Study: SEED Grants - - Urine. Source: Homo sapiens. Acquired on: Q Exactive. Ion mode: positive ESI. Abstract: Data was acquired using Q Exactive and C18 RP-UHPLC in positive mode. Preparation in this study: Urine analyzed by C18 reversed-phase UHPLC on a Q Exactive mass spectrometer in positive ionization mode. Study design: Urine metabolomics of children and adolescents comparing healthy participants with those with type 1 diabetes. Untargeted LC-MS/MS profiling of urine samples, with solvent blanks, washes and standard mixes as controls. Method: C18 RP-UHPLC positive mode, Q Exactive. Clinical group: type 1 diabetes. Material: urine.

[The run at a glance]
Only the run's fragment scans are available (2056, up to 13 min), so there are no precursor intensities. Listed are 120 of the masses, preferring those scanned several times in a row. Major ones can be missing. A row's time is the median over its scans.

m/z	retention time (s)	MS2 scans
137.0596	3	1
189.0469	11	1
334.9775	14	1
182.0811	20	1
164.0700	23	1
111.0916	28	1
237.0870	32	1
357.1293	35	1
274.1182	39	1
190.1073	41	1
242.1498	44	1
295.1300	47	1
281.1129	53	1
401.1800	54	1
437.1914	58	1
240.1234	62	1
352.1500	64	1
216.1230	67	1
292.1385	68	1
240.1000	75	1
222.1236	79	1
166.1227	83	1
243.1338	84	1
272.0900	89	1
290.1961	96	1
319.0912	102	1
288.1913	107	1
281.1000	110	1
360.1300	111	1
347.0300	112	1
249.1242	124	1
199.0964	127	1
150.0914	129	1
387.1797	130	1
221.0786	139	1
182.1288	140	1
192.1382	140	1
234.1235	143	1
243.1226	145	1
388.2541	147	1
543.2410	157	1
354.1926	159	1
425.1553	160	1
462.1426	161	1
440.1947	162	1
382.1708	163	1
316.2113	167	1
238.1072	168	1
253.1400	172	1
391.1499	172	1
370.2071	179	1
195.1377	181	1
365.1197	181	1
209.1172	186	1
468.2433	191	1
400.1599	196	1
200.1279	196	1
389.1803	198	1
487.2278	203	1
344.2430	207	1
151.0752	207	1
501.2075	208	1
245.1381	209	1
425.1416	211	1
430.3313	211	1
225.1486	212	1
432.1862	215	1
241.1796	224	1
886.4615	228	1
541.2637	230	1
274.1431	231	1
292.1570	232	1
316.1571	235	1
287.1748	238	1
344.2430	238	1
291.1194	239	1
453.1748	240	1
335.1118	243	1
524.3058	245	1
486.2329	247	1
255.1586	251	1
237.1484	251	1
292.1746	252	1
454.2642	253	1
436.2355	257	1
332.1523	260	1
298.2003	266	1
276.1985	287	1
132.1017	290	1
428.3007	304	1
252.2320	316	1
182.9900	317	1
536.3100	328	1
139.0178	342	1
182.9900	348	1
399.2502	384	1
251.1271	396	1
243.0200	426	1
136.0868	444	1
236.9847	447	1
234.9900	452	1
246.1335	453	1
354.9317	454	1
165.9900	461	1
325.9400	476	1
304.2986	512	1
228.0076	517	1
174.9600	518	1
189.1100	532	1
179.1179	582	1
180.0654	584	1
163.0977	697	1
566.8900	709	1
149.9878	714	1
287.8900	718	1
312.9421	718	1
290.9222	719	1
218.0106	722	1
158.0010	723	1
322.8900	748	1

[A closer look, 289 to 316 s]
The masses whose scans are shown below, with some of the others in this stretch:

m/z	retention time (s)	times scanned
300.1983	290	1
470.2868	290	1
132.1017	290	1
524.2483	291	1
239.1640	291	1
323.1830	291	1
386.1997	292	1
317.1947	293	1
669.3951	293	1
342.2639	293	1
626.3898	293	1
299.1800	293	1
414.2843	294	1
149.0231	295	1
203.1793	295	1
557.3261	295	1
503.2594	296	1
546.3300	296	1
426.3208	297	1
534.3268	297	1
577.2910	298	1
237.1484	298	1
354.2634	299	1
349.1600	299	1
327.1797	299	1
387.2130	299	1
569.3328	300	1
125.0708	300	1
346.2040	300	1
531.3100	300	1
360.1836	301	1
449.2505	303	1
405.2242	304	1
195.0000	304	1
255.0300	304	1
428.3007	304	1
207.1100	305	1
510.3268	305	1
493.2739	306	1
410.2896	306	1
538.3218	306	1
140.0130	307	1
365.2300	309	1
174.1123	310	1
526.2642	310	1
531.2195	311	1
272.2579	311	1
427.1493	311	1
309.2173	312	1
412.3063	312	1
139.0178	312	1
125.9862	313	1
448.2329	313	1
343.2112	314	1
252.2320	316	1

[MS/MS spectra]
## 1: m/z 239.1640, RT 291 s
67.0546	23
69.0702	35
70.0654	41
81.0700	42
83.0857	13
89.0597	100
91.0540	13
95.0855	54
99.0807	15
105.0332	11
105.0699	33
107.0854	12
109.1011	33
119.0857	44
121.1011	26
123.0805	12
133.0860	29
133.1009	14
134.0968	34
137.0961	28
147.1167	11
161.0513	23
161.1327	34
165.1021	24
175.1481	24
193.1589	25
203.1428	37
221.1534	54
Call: Mass differences fit H2O to 221.1534, 2 H2O to 203.1428, CH2O2 to 193.1589, CH2O2 + H2O to 175.1481. Low-mass fragments fit 165.1021 C9H13N2O+, 161.1327 C12H17+, 147.1167 C11H15+, 137.0961 C9H13O+, 133.1009 C10H13+, 133.0860 C6H13O3+, 123.0805 C8H11O+, 121.1011 C9H13+, 119.0857 C9H11+, 109.1011 C8H13+, 107.0854 C8H11+, 105.0699 C8H9+, 99.0807 C6H11O+, 95.0855 C7H11+, 91.0540 C7H7+, 89.0597 C4H9O2+, 83.0857 C6H11+, 81.0700 C6H9+, 69.0702 C5H9+, 67.0546 C5H7+.

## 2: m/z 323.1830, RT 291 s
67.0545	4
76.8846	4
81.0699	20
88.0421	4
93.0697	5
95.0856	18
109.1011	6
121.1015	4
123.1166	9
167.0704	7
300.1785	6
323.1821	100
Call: Tentative formulas, best first: C16H28NaO5+, score 0.15. Low-mass fragments fit 123.1166 C9H15+, 121.1015 C9H13+, 109.1011 C8H13+, 95.0856 C7H11+, 93.0697 C7H9+, 81.0699 C6H9+, 67.0545 C5H7+.

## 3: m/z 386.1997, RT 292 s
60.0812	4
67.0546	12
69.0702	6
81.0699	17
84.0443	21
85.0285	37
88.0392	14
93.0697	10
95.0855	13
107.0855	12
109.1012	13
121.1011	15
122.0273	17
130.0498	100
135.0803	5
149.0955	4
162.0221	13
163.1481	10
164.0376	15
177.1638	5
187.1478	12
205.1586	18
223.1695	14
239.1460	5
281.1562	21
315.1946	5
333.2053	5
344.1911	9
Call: Likely formula C19H31NO5S ([M+H]+, ion C19H32NO5S+). (p = 0.73). Class: Carboxylic acids and derivatives.
Peaks: 60.0812 C3H10N+; 67.0546 C5H7+; 69.0702 C5H9+; 81.0699 C6H9+; 84.0443 C4H6NO+; 85.0285 C4H5O2+; 88.0392 C3H6NO2+; 93.0697 C7H9+; 95.0855 C7H11+; 107.0855 C8H11+; 109.1012 C8H13+; 121.1011 C9H13+; 122.0273 C3H8NO2S+; 130.0498 C5H8NO3+; 135.0803 C9H11O+; 149.0955 C10H13O+; 162.0221 C5H8NO3S+; 163.1481 C12H19+; 164.0376 C5H10NO3S+; 177.1638 C13H21+; 187.1478 C14H19+; 205.1586 C14H21O+; 223.1695 C14H23O2+; 239.1460 C14H23OS+; 281.1562 C16H25O2S+
Ranked candidates for C19H31NO5S [M+H]+: CCCCCCCC=CC=CC(CC(=O)O)SCC(NC(C)=O)C(=O)O (in silico) (0.11); other (0.89)

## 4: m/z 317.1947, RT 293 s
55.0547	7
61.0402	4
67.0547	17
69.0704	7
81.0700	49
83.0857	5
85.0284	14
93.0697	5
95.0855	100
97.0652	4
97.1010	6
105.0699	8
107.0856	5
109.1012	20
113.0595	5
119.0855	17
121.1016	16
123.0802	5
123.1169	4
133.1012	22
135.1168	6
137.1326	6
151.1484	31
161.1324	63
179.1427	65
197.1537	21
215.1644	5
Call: Tentative formulas, best first: C16H29O6+, score 0.52. The first would be C16H28O6 as [M+H]+. Under C16H29O6+: fragments: 215.1644 C12H23O3+, 197.1537 C12H21O2+, 179.1427 C12H19O+, 161.1324 C12H17+, 151.1484 C11H19+, 137.1326 C10H17+, 135.1168 C10H15+, 133.1012 C10H13+, 123.1169 C9H15+, 123.0802 C8H11O+, 121.1016 C9H13+, 119.0855 C9H11+, 113.0595 C6H9O2+, 109.1012 C8H13+, 107.0856 C8H11+, 105.0699 C8H9+, 97.1010 C7H13+, 97.0652 C6H9O+, 95.0855 C7H11+, 93.0697 C7H9+, 85.0284 C4H5O2+, 83.0857 C6H11+, 81.0700 C6H9+, 69.0704 C5H9+, 67.0547 C5H7+, 55.0547 C4H7+.

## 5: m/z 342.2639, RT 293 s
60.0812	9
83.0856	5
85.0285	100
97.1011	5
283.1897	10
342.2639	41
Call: CAR 12:1, C19H35NO4, [M+H]+; acylcarnitine by its class-specific fragments. The chain is known only by its carbons and double bonds.
Peaks: 60.0812 C3H10N+; 83.0856 C6H11+; 85.0285 C4H5O2+; 97.1011 C7H13+; 283.1897 C16H27O4+ loss of C3H9N; 342.2639 precursor

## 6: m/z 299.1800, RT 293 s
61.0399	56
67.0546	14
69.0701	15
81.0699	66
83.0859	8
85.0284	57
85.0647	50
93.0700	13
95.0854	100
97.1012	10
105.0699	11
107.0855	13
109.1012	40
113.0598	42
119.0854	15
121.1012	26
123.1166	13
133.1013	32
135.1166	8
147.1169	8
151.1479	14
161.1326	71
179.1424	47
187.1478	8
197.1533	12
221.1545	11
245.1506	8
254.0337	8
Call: Low-mass fragments fit 161.1326 C12H17+, 151.1479 C11H19+, 147.1169 C11H15+, 135.1166 C10H15+, 133.1013 C10H13+, 123.1166 C9H15+, 121.1012 C9H13+, 119.0854 C9H11+, 113.0598 C6H9O2+, 109.1012 C8H13+, 107.0855 C8H11+, 105.0699 C8H9+, 97.1012 C7H13+, 95.0854 C7H11+, 93.0700 C7H9+, 85.0647 C5H9O+, 85.0284 C4H5O2+, 83.0859 C6H11+, 81.0699 C6H9+, 69.0701 C5H9+, 67.0546 C5H7+.

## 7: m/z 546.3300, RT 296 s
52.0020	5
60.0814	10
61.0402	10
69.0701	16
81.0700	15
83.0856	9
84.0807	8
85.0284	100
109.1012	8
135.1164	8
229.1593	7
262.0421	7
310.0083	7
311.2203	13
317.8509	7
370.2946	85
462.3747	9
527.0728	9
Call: Best ion formula, uncertain: C27H48NO10+. (p = 0.51).
Peaks: 60.0814 C3H10N+; 69.0701 C5H9+; 81.0700 C6H9+; 83.0856 C6H11+; 84.0807 C5H10N+; 85.0284 C4H5O2+; 109.1012 C8H13+; 135.1164 C10H15+; 229.1593 C16H21O+; 370.2946 C21H40NO4+

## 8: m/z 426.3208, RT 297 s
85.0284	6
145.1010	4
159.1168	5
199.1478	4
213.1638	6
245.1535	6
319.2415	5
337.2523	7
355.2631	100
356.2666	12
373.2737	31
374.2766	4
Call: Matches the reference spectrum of cholic acid. Formula C24H40O5, ion [M+NH4]+, structure CC(CCC(=O)O)C1CCC2C3C(O)CC4CC(O)CCC4(C)C3CC(O)C12C.
Peaks: 145.1010 C11H13+; 159.1168 C12H15+; 199.1478 C15H19+; 213.1638 C16H21+; 337.2523 C24H33O+; 355.2631 C24H35O2+; 373.2737 C24H37O3+ loss of 2 H2O + NH3

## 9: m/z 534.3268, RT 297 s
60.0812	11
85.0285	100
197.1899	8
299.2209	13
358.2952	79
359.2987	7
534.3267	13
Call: Best ion formula, uncertain: C26H48NO10+. This ion alone may not settle the call. (p = 0.56).
Peaks: 60.0812 C3H10N+; 85.0285 C4H5O2+; 197.1899 C13H25O+; 299.2209 C17H31O4+; 358.2952 C20H40NO4+; 534.3267 precursor

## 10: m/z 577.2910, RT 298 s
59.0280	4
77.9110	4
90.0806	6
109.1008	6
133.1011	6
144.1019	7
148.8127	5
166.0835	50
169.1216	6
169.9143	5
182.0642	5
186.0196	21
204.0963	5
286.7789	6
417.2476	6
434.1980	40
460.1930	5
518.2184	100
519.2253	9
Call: Best ion formula, uncertain: C28H46N2NaO7S+. (p = 0.57).
Peaks: 109.1008 C8H13+; 133.1011 C10H13+; 144.1019 C7H14NO2+; 166.0835 C7H13NNaO2+; 169.1216 C10H17O2+; 182.0642 C9H12NOS+; 186.0196 C5H9NNaO3S+; 518.2184 C25H37NNaO7S+ loss of C3H9N

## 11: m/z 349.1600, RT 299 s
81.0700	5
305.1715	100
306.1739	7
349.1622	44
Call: Tentative formulas, best first: C14H25N2O8+, score 0.46. Mass differences fit CO2 to 305.1715. Low-mass fragments fit 81.0700 C6H9+.

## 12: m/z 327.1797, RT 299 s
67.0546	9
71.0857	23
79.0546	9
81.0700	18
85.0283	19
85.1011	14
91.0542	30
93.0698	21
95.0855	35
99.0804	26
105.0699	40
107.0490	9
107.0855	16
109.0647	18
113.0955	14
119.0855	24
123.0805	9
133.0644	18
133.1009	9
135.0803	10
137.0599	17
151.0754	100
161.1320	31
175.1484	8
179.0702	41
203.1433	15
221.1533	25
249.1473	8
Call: Likely formula C17H26O6 ([M+H]+, ion C17H27O6+). (p = 0.82).
Peaks: 67.0546 C5H7+; 71.0857 C5H11+; 79.0546 C6H7+; 81.0700 C6H9+; 85.0283 C4H5O2+; 85.1011 C6H13+; 91.0542 C7H7+; 93.0698 C7H9+; 95.0855 C7H11+; 99.0804 C6H11O+; 105.0699 C8H9+; 107.0490 C7H7O+; 107.0855 C8H11+; 109.0647 C7H9O+; 113.0955 C7H13O+; 119.0855 C9H11+; 123.0805 C8H11O+; 133.0644 C9H9O+; 133.1009 C10H13+; 135.0803 C9H11O+; 137.0599 C8H9O2+; 151.0754 C9H11O2+; 161.1320 C12H17+; 175.1484 C13H19+; 179.0702 C10H11O3+; 203.1433 C14H19O+; 221.1533 C14H21O2+

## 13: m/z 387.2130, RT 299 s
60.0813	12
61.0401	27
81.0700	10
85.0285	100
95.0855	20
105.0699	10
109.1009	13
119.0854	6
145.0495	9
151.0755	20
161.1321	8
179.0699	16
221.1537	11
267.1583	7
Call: Best ion formula, uncertain: C21H32NaO5+. This ion alone may not settle the call. (p = 0.77).
Peaks: 81.0700 C6H9+; 85.0285 C4H5O2+; 95.0855 C7H11+; 105.0699 C8H9+; 109.1009 C8H13+; 119.0854 C9H11+; 145.0495 C6H9O4+; 151.0755 C9H11O2+; 161.1321 C12H17+; 179.0699 C10H11O3+; 221.1537 C14H21O2+; 267.1583 C15H23O4+

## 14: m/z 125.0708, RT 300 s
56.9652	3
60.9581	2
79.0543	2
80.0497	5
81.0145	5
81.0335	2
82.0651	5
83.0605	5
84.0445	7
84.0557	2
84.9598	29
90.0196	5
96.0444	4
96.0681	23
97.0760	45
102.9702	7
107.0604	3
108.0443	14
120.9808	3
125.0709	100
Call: Likely formula C6H8N2O ([M+H]+, ion C6H9N2O+). (p = 0.81).
Peaks: 80.0497 C5H6N+ loss of CH3NO; 81.0335 C5H5O+ loss of CH4N2; 82.0651 C5H8N+ loss of HNCO; 83.0605 C4H7N2+ loss of C2H2O; 84.0445 C4H6NO+ loss of C2H3N; 96.0444 C5H6NO+ loss of CH3N; 97.0760 C5H9N2+ loss of CO; 107.0604 C6H7N2+ loss of H2O; 108.0443 C6H6NO+ loss of NH3; 125.0709 precursor

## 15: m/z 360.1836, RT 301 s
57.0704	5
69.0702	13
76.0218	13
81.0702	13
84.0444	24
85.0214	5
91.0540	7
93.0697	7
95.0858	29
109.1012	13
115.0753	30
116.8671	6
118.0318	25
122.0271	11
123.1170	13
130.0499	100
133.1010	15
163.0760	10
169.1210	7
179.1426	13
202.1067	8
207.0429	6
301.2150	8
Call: Best ion formula, uncertain: C17H30NO5S+. (p = 0.81). Class: Carboxylic acids and derivatives.
Peaks: 57.0704 C4H9+; 69.0702 C5H9+; 76.0218 C2H6NS+; 81.0702 C6H9+; 84.0444 C4H6NO+; 91.0540 C7H7+; 93.0697 C7H9+; 95.0858 C7H11+; 109.1012 C8H13+; 115.0753 C6H11O2+; 118.0318 C4H8NOS+; 122.0271 C3H8NO2S+; 123.1170 C9H15+; 130.0499 C5H8NO3+; 133.1010 C10H13+; 163.0760 C10H11O2+; 179.1426 C12H19O+; 202.1067 C9H16NO4+

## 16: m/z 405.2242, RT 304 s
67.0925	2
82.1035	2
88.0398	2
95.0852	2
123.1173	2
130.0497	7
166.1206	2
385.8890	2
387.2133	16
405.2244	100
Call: Best ion formula, uncertain: C21H34NaO6+. (p = 0.51).
Peaks: 95.0852 C7H11+; 123.1173 C9H15+; 387.2133 C21H32NaO5+ loss of H2O; 405.2244 precursor

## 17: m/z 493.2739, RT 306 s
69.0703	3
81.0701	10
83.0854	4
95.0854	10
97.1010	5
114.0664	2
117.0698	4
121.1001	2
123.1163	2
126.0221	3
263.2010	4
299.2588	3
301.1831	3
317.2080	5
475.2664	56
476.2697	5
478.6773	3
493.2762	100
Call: Tentative formulas, best first: C22H41N2O10+, score 0.44. Low-mass fragments fit 117.0698 C9H9+, 97.1010 C7H13+, 95.0854 C7H11+, 83.0854 C6H11+, 81.0701 C6H9+.

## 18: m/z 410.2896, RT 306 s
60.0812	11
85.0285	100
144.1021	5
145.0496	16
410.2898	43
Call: CAR 16:3;O, C23H39NO5, [M+H]+; acylcarnitine by its class-specific fragments. The places of the oxygens and of any double bond are not determined.
Peaks: 60.0812 C3H10N+; 85.0285 C4H5O2+; 144.1021 C7H14NO2+; 145.0496 C6H9O4+; 410.2898 precursor

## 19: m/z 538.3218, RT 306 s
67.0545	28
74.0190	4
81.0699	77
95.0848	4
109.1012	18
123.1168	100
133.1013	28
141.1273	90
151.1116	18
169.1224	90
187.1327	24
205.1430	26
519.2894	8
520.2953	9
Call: Tentative formulas, best first: C25H48NO11+, score 0.84. The first would be C25H44O11 as [M+NH4]+. Under C25H48NO11+: assigned ions: 205.1430 C10H21O4+, 187.1327 C10H19O3+, 169.1224 C10H17O2+, 151.1116 C10H15O+, 141.1273 C9H17O+, 133.1013 C10H13+, 123.1168 C9H15+, 109.1012 C8H13+, 95.0848 C7H11+, 81.0699 C6H9+, 67.0545 C5H7+.

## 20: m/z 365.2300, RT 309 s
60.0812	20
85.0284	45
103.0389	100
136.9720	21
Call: Best ion formula, uncertain: C19H34NaO5+. This ion alone may not settle the call. (p = 0.65).
Peaks: 85.0284 C4H5O2+; 103.0389 C4H7O3+

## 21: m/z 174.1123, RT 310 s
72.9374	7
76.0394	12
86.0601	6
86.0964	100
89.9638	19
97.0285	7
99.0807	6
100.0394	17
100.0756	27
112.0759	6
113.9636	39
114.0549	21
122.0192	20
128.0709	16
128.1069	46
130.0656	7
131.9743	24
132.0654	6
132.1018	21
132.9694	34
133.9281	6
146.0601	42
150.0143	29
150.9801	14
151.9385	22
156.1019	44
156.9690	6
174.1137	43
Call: Likely formula C8H15NO3 ([M+H]+, ion C8H16NO3+). (p = 0.75). Class: Carboxylic acids and derivatives.
Peaks: 76.0394 C2H6NO2+ loss of C6H10O; 86.0601 C4H8NO+ loss of C4H8O2; 86.0964 C5H12N+ loss of C3H4O3; 97.0285 C5H5O2+; 99.0807 C6H11O+ loss of C2H5NO2; 100.0394 C4H6NO2+ loss of C4H10O; 100.0756 C5H10NO+ loss of C3H6O2; 112.0759 C6H10NO+ loss of C2H6O2; 114.0549 C5H8NO2+ loss of C3H8O; 128.0709 C6H10NO2+ loss of C2H6O; 128.1069 C7H14NO+ loss of CH2O2; 132.0654 C5H10NO3+ loss of C3H6; 132.1018 C6H14NO2+ loss of C2H2O; 156.1019 C8H14NO2+ loss of H2O; 174.1137 precursor
Ranked candidates for C8H15NO3 [M+H]+: N-acetyl-l-leucine, CC(=O)NC(CC(C)C)C(=O)O (0.26); N-Acetyl-allo-isoleucine, CCC(C)C(NC(C)=O)C(=O)O (0.12); N-acetyl-d-norleucine, CCCCC(NC(C)=O)C(=O)O (0.04); other (0.58)

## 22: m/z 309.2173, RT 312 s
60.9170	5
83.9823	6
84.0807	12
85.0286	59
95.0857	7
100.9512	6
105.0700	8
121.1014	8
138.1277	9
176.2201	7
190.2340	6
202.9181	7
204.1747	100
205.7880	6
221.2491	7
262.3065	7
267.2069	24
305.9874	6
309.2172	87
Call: Best ion formula, uncertain: C17H29N2O3+. (p = 0.80).
Peaks: 84.0807 C5H10N+; 85.0286 C4H5O2+; 95.0857 C7H11+; 105.0700 C8H9+; 121.1014 C9H13+; 138.1277 C9H16N+; 204.1747 C14H22N+; 267.2069 C15H27N2O2+ loss of C2H2O; 309.2172 precursor

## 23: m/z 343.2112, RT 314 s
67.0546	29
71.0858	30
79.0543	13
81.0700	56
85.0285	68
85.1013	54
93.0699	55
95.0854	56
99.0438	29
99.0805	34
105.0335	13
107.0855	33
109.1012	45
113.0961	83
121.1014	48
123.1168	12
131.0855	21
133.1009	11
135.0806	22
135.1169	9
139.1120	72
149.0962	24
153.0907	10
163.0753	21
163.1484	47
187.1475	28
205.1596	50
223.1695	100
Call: Likely formula C18H30O6 ([M+H]+, ion C18H31O6+). (p = 0.84).
Peaks: 67.0546 C5H7+; 71.0858 C5H11+; 79.0543 C6H7+; 81.0700 C6H9+; 85.0285 C4H5O2+; 85.1013 C6H13+; 93.0699 C7H9+; 95.0854 C7H11+; 99.0438 C5H7O2+; 99.0805 C6H11O+; 105.0335 C7H5O+; 107.0855 C8H11+; 109.1012 C8H13+; 113.0961 C7H13O+; 121.1014 C9H13+; 123.1168 C9H15+; 131.0855 C10H11+; 133.1009 C10H13+; 135.0806 C9H11O+; 135.1169 C10H15+; 139.1120 C9H15O+; 149.0962 C10H13O+; 153.0907 C9H13O2+; 163.0753 C10H11O2+; 163.1484 C12H19+; 187.1475 C14H19+; 205.1596 C14H21O+; 223.1695 C14H23O2+

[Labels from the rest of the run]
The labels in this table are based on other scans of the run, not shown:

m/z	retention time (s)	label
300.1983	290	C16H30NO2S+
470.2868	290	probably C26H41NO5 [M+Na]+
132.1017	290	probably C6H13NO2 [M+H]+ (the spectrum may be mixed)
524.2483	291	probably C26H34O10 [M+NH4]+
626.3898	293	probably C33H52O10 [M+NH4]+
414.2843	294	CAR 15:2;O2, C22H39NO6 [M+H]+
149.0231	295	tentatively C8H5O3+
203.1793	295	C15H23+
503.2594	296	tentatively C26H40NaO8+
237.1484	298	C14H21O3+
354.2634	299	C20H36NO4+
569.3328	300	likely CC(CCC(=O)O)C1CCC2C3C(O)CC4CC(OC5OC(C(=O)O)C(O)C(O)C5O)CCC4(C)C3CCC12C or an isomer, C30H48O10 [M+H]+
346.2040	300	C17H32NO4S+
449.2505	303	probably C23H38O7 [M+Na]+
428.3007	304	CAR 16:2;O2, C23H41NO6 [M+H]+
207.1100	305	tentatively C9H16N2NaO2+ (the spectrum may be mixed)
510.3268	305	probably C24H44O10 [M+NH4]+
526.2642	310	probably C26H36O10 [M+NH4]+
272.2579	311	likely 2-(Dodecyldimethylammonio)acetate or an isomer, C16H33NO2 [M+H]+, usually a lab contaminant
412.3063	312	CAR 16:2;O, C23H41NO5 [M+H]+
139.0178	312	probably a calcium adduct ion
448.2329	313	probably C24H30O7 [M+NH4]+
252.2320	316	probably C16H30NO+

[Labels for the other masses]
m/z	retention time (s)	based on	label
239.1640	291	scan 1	no label
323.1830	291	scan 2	no label
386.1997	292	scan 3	probably C19H31NO5S [M+H]+
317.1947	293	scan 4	no label
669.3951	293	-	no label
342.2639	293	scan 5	CAR 12:1, C19H35NO4 [M+H]+
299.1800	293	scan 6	no label
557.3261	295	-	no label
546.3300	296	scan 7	tentatively C27H48NO10+
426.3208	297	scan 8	putatively cholic acid, C24H40O5 [M+NH4]+
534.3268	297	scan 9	tentatively C26H48NO10+
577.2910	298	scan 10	tentatively C28H46N2NaO7S+
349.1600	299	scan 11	no label
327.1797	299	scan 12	probably C17H26O6 [M+H]+
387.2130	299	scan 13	tentatively C21H32NaO5+
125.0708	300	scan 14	probably C6H8N2O [M+H]+
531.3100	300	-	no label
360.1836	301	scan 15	tentatively C17H30NO5S+
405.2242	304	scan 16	tentatively C21H34NaO6+
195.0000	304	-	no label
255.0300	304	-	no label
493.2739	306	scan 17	no label
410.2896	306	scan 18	CAR 16:3;O, C23H39NO5 [M+H]+
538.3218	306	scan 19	no label
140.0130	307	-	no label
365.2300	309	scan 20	tentatively C19H34NaO5+
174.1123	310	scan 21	probably C8H15NO3 [M+H]+
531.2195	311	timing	probably [M+Na]+ of the molecule that gives 526.2642 (C26H36O10)
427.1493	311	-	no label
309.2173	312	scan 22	tentatively C17H29N2O3+
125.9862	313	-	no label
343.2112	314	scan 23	probably C18H30O6 [M+H]+

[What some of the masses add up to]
- At 310 s, 2 masses probably come from one molecule, C26H36O10: 526.2642 [M+NH4]+ and 531.2195 [M+Na]+.